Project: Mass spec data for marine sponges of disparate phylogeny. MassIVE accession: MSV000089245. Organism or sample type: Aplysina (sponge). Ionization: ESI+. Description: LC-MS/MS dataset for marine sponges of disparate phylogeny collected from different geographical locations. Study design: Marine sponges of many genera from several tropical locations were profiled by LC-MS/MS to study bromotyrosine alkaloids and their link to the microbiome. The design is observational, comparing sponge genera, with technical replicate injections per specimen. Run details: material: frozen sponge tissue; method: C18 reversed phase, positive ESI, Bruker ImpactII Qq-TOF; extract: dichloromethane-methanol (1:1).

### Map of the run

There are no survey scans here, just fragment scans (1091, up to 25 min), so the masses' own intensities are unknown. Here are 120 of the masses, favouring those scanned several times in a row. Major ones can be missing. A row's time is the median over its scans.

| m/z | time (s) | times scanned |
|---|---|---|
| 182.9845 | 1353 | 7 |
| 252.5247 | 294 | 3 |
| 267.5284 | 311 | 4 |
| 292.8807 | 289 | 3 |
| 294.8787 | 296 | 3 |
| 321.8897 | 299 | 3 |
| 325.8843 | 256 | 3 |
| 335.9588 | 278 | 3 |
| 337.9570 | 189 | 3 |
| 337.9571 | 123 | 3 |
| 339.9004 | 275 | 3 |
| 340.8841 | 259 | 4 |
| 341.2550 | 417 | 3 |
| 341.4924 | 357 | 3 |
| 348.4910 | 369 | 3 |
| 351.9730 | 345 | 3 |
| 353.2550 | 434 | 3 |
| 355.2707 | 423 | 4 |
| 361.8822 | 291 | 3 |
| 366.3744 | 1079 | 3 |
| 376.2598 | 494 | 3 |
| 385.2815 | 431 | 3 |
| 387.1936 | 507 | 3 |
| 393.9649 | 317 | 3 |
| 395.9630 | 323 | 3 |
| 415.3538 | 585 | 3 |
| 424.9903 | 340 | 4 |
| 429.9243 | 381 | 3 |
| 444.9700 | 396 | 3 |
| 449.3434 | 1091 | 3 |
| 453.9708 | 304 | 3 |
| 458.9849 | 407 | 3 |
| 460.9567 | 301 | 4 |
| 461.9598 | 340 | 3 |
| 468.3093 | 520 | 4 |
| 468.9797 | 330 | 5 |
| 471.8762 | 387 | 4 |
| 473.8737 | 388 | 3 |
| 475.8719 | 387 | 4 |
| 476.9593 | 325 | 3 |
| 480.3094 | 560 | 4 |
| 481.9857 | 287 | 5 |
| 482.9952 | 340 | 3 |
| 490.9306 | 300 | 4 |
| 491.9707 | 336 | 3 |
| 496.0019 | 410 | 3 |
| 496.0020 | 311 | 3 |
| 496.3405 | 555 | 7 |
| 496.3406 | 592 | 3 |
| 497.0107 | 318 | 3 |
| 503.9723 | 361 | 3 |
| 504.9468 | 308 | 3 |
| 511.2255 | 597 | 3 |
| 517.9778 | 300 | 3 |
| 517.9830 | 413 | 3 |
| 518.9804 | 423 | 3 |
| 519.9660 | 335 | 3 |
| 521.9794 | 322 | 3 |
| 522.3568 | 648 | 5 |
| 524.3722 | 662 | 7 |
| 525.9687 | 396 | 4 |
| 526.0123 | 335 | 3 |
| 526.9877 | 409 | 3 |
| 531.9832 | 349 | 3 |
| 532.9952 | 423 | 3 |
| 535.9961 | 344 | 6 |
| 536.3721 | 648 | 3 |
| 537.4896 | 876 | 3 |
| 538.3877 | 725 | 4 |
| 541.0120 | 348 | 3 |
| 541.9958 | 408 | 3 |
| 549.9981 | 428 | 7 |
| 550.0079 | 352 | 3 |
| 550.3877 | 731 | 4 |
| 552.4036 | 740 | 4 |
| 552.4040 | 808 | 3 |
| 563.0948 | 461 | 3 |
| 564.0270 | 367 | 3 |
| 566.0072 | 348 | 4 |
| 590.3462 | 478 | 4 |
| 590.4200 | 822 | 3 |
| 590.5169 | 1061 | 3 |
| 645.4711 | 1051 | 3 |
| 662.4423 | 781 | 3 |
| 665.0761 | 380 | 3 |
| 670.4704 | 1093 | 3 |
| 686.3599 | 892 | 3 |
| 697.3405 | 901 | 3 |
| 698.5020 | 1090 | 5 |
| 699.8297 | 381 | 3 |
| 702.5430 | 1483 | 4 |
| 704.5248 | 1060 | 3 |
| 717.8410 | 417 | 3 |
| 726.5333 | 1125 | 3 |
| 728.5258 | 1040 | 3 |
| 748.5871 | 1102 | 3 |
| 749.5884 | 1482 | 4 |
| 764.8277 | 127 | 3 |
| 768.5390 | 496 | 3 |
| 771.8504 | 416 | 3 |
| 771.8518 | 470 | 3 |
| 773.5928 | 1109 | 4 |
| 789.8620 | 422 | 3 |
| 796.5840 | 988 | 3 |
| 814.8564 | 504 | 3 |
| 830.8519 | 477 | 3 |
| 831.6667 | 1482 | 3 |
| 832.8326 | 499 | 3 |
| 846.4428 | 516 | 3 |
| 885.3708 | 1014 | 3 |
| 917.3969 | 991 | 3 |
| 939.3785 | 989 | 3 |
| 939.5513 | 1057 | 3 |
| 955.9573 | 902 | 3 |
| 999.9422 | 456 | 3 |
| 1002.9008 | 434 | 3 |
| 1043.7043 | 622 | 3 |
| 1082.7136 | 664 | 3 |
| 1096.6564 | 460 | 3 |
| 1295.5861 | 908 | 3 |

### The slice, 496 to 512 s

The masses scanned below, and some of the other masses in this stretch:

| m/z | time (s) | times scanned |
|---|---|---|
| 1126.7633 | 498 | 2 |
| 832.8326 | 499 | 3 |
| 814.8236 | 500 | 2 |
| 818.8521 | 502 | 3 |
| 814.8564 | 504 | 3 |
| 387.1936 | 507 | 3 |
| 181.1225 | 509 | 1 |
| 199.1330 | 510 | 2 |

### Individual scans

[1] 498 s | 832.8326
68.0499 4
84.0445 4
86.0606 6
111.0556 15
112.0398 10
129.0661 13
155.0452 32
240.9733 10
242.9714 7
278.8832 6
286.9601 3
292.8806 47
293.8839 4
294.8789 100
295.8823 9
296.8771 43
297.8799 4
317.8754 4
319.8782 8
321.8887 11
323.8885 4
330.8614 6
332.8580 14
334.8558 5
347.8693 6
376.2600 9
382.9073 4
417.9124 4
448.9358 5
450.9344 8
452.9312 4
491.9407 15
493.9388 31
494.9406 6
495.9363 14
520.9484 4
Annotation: By mass alone: 155.0452 C6H7N2O3+, 129.0661 C5H9N2O2+, 112.0398 C5H6NO2+, 111.0556 C5H7N2O+, 86.0606 C4H8NO+.

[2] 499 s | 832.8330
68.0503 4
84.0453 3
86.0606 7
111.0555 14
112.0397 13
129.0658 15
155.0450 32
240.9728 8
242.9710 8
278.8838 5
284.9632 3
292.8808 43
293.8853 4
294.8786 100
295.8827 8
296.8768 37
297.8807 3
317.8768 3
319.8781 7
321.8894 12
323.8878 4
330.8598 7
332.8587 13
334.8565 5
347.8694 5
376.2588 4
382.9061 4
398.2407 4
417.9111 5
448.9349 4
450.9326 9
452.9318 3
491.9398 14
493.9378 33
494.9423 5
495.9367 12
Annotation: By mass alone: 155.0450 C6H7N2O3+, 129.0658 C5H9N2O2+, 112.0397 C5H6NO2+, 111.0555 C5H7N2O+, 86.0606 C4H8NO+.

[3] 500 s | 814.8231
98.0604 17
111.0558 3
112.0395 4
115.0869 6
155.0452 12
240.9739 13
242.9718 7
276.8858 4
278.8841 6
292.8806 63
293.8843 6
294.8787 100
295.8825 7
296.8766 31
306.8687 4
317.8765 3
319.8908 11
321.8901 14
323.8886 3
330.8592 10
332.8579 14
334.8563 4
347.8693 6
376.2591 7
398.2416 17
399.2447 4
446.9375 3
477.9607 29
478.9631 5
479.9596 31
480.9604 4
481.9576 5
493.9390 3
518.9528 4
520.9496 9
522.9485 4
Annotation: By mass alone: 155.0452 C6H7N2O3+, 115.0869 C5H11N2O+, 98.0604 C5H8NO+.

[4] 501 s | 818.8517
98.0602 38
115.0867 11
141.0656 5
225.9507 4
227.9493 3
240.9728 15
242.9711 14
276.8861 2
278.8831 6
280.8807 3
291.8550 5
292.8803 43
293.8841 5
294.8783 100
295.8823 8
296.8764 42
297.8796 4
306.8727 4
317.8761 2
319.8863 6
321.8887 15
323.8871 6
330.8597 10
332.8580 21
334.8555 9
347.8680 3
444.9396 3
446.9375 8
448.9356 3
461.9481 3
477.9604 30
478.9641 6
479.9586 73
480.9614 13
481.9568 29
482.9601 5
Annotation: By mass alone: 141.0656 C6H9N2O2+, 115.0867 C5H11N2O+, 98.0602 C5H8NO+.

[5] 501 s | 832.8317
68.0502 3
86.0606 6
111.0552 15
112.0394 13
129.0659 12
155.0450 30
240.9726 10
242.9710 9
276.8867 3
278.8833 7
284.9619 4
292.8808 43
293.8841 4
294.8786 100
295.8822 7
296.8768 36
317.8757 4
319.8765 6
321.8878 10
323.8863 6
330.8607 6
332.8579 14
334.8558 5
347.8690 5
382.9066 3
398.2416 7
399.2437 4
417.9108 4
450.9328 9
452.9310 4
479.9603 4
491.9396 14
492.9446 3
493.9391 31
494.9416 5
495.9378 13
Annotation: By mass alone: 155.0450 C6H7N2O3+, 129.0659 C5H9N2O2+, 112.0394 C5H6NO2+, 111.0552 C5H7N2O+, 86.0606 C4H8NO+.

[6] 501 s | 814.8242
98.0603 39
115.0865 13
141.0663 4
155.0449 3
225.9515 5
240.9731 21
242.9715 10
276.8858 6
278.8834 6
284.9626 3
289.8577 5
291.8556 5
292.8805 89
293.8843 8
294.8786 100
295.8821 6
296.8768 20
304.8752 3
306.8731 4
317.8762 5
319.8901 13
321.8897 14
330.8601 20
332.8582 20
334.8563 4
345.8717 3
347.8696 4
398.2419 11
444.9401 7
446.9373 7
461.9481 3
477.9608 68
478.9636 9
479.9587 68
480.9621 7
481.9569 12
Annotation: By mass alone: 115.0865 C5H11N2O+, 98.0603 C5H8NO+.

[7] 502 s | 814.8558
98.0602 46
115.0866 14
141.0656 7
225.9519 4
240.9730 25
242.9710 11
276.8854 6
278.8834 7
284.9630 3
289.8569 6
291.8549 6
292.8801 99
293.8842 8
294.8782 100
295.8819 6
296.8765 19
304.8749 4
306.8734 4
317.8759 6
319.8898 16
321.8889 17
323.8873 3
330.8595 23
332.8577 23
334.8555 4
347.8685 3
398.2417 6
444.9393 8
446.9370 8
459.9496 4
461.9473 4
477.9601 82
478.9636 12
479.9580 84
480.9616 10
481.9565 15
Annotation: [M+H]+ of Aerothionin (C24H26Br4N4O8); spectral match. COC1=C(Br)C(O)C2(C=C1Br)CC(C(=O)NCCCCNC(=O)C1=NOC3(C=C(Br)C(OC)=C(Br)C3O)C1)=NO2 Regioisomers cannot be ruled out by MS2.

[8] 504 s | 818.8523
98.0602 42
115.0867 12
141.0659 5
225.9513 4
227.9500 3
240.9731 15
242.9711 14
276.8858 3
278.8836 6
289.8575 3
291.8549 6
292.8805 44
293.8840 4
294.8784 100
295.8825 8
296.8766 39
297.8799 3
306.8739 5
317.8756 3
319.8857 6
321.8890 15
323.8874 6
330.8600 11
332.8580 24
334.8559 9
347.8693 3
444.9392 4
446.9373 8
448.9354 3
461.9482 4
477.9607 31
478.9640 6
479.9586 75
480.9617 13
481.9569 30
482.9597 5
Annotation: By mass alone: 115.0867 C5H11N2O+, 98.0602 C5H8NO+.

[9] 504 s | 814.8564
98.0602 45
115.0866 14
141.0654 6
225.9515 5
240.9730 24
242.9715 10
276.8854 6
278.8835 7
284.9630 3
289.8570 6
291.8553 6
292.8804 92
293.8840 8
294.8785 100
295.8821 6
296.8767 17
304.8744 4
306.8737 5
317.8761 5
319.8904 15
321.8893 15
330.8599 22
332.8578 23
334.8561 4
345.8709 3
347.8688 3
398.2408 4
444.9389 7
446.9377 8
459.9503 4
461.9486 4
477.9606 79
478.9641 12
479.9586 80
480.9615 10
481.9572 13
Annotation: Neutral formula C24H26Br4N4O8 ([M+H]+); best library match Aerothionin, SMILES COC1=C(Br)C(O)C2(C=C1Br)CC(C(=O)NCCCCNC(=O)C1=NOC3(C=C(Br)C(OC)=C(Br)C3O)C1)=NO2. Isomers are not excluded.

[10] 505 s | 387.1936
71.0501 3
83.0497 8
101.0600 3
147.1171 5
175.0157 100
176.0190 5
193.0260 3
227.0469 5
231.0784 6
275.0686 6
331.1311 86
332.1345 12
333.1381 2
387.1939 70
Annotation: Best ion formula, uncertain: C19H32O6P+.
Chance of each structure for C19H31O6P [M+H]+:
CC(C)(C)c1ccc(OP2(=O)OCC(CO)(CO)CO2)c(C(C)(C)C)c1 (in silico) 0.18
other 0.82
Peak assignments:
83.0497: C5H7O+
147.1171: C11H15+
175.0157: C6H8O4P+
227.0469: C10H12O4P+
231.0784: C10H16O4P+
275.0686: C11H16O6P+
331.1311: C15H24O6P+ (loss of C4H8)
387.1939: C19H32O6P+ precursor

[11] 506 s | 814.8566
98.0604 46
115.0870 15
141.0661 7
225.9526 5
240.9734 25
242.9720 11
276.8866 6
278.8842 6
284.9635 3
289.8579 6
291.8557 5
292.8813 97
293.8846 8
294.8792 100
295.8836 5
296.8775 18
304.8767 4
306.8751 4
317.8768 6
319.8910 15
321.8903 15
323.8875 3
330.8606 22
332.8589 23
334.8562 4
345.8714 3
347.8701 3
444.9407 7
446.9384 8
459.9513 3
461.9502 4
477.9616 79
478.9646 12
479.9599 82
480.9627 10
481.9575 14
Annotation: Level 2: Aerothionin | C24H26Br4N4O8 | [M+H]+ | N1=C(C(=O)NCCCCNC(=O)C2=NOC3(C=C(Br)C(OC)=C(Br)C3O)C2)CC2(C=C(Br)C(OC)=C(Br)C2O)O1 A positional isomer or stereoisomer could give the same spectrum.

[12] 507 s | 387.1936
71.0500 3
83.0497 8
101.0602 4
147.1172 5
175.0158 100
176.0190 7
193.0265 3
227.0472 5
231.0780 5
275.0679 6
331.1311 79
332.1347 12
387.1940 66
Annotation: Best ion formula, uncertain: C19H32O6P+.
Chance of each structure for C19H31O6P [M+H]+:
CC(C)(C)c1ccc(OP2(=O)OCC(CO)(CO)CO2)c(C(C)(C)C)c1 (in silico) 0.18
other 0.82
Peak assignments:
83.0497: C5H7O+
147.1172: C11H15+
175.0158: C6H8O4P+
227.0472: C10H12O4P+
231.0780: C10H16O4P+
275.0679: C11H16O6P+
331.1311: C15H24O6P+ (loss of C4H8)
387.1940: C19H32O6P+ precursor

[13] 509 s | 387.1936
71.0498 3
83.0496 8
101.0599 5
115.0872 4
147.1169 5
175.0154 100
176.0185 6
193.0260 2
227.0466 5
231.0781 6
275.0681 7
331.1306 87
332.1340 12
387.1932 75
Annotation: Best ion formula, uncertain: C19H32O6P+.
Chance of each structure for C19H31O6P [M+H]+:
CC(C)(C)c1ccc(OP2(=O)OCC(CO)(CO)CO2)c(C(C)(C)C)c1 (in silico) 0.18
other 0.82
Peak assignments:
83.0496: C5H7O+
101.0599: C5H9O2+
147.1169: C11H15+
175.0154: C6H8O4P+
227.0466: C10H12O4P+
231.0781: C10H16O4P+
275.0681: C11H16O6P+
331.1306: C15H24O6P+ (loss of C4H8)
387.1932: C19H32O6P+ precursor

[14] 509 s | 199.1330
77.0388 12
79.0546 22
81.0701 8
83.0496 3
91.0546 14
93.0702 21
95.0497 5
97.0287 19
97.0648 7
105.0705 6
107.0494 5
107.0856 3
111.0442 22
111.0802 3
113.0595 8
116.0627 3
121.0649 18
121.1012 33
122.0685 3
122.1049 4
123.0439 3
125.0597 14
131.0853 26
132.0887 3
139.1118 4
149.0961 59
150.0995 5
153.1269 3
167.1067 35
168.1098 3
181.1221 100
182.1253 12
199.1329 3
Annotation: The ion is C11H19O3+.
Peak assignments:
77.0388: C6H5+
79.0546: C6H7+
81.0701: C6H9+
91.0546: C7H7+
93.0702: C7H9+
95.0497: C6H7O+
97.0287: C5H5O2+
97.0648: C6H9O+
105.0705: C8H9+
107.0494: C7H7O+
111.0442: C6H7O2+ (loss of C5H12O)
113.0595: C6H9O2+ (loss of C5H10O)
121.0649: C8H9O+
121.1012: C9H13+ (loss of C2H6O3)
125.0597: C7H9O2+ (loss of C4H10O)
131.0853: C10H11+
149.0961: C10H13O+
167.1067: C10H15O2+ (loss of CH4O)
181.1221: C11H17O2+ (loss of H2O)
199.1329: C11H19O3+ precursor

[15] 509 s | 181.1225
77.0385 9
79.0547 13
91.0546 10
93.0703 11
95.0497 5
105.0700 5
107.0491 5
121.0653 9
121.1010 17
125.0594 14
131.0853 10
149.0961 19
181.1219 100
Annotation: The ion is C11H17O2+.
Peak assignments:
77.0385: C6H5+
79.0547: C6H7+
91.0546: C7H7+ (loss of C4H10O2)
93.0703: C7H9+ (loss of C4H8O2)
95.0497: C6H7O+ (loss of C5H10O)
105.0700: C8H9+ (loss of C3H8O2)
107.0491: C7H7O+ (loss of C4H10O)
121.0653: C8H9O+ (loss of C3H8O)
121.1010: C9H13+ (loss of C2H4O2)
125.0594: C7H9O2+ (loss of C4H8)
131.0853: C10H11+
149.0961: C10H13O+ (loss of CH4O)
181.1219: C11H17O2+ precursor

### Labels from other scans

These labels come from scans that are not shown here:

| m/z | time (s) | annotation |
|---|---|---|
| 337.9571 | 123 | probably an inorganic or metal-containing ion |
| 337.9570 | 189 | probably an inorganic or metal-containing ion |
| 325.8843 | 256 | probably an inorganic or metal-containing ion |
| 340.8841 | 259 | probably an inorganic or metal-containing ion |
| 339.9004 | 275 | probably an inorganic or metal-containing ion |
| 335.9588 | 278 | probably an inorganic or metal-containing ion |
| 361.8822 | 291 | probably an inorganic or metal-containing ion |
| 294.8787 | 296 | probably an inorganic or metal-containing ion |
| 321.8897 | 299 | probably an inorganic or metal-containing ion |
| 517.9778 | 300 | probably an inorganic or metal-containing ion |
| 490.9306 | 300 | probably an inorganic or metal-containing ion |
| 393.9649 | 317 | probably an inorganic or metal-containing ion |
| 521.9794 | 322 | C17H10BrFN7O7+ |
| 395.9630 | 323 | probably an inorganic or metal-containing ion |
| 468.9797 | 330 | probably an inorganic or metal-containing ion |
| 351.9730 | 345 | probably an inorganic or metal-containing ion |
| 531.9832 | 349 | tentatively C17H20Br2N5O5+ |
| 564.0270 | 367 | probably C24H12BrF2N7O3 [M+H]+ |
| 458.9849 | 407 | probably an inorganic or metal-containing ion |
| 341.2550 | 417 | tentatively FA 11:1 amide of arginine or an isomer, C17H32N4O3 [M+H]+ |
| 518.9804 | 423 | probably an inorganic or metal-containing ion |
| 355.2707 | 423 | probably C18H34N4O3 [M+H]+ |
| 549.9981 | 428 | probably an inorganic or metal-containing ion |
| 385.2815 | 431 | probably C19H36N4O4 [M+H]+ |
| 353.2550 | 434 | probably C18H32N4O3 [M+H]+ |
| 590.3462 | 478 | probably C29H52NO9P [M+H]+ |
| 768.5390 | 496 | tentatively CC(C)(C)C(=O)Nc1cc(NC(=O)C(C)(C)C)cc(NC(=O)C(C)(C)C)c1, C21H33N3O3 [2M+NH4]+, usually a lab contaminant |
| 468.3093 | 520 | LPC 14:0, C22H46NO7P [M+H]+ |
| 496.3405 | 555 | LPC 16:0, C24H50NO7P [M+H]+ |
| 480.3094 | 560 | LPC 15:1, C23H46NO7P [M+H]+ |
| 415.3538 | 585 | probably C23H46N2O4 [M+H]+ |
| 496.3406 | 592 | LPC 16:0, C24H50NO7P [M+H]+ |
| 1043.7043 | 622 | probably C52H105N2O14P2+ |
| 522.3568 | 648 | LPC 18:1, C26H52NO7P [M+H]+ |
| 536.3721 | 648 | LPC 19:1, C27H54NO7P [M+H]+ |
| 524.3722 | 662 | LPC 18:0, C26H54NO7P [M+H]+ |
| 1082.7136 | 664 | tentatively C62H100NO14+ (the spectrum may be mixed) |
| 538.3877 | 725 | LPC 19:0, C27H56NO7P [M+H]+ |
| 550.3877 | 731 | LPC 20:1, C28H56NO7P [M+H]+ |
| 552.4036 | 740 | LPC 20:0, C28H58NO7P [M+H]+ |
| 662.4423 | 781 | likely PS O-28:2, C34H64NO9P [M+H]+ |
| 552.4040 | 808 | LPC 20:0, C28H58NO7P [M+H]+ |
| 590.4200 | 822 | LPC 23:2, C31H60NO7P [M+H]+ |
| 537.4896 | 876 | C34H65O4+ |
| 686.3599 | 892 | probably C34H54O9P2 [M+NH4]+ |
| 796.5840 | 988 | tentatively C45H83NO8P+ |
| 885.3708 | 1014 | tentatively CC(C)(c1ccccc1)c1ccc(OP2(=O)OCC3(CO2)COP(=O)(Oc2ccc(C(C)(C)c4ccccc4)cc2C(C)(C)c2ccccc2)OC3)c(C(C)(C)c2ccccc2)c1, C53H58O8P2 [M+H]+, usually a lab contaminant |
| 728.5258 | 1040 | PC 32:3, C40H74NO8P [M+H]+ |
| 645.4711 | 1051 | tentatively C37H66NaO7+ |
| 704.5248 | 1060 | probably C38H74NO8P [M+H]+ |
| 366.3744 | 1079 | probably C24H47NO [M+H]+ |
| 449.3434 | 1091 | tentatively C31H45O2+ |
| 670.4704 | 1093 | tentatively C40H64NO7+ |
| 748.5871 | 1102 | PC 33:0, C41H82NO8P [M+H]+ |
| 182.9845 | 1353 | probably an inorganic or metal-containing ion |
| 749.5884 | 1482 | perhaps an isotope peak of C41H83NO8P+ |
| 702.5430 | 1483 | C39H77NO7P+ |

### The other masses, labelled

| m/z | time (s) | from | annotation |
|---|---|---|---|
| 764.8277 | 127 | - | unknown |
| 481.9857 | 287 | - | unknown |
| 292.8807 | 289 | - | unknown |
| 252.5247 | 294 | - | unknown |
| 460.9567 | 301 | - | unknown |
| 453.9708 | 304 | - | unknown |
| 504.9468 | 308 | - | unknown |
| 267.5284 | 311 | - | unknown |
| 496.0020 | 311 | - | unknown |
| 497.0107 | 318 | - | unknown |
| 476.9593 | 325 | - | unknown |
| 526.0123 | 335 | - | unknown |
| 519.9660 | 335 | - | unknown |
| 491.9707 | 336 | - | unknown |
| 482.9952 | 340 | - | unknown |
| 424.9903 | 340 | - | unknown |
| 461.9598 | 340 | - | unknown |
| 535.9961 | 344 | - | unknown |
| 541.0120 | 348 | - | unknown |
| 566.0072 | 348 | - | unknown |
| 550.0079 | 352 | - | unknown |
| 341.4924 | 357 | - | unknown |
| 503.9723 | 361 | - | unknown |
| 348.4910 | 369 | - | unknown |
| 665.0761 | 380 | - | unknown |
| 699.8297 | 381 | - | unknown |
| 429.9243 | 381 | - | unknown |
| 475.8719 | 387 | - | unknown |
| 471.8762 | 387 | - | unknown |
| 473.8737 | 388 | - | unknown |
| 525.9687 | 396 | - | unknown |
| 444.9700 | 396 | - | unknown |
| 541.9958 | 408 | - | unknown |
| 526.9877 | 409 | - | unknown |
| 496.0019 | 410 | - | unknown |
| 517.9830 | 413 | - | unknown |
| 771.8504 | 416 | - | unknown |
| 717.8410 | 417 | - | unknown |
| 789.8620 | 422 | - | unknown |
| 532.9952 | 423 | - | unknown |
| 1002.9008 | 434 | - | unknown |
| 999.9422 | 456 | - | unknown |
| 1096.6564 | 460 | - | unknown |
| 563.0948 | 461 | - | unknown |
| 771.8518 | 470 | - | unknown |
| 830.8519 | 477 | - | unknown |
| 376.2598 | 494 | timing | probably [M+H]+ of the molecule that gives 768.5390 (C21H33N3O3), usually a lab contaminant |
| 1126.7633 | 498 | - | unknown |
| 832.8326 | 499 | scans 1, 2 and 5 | unknown |
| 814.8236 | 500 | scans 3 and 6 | unknown |
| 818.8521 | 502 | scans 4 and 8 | unknown |
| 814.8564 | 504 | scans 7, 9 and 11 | putatively Aerothionin, C24H26Br4N4O8 [M+H]+ |
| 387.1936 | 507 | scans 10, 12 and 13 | tentatively C19H32O6P+ |
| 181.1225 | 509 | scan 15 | C11H17O2+ |
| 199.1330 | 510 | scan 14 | C11H19O3+ |
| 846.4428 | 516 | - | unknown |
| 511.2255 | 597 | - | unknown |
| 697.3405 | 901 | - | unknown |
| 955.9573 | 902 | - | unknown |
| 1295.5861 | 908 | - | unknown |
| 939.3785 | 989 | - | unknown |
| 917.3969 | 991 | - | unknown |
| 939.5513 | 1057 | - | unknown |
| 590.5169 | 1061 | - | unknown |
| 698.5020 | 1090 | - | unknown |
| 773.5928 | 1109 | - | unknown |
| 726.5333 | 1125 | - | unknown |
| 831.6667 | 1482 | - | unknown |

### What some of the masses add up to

- At 496 s, 2 masses probably come from one molecule, tentatively CC(C)(C)C(=O)Nc1cc(NC(=O)C(C)(C)C)cc(NC(=O)C(C)(C)C)c1 (C21H33N3O3), usually a lab contaminant: 768.5390 [2M+NH4]+ and 376.2598 [M+H]+.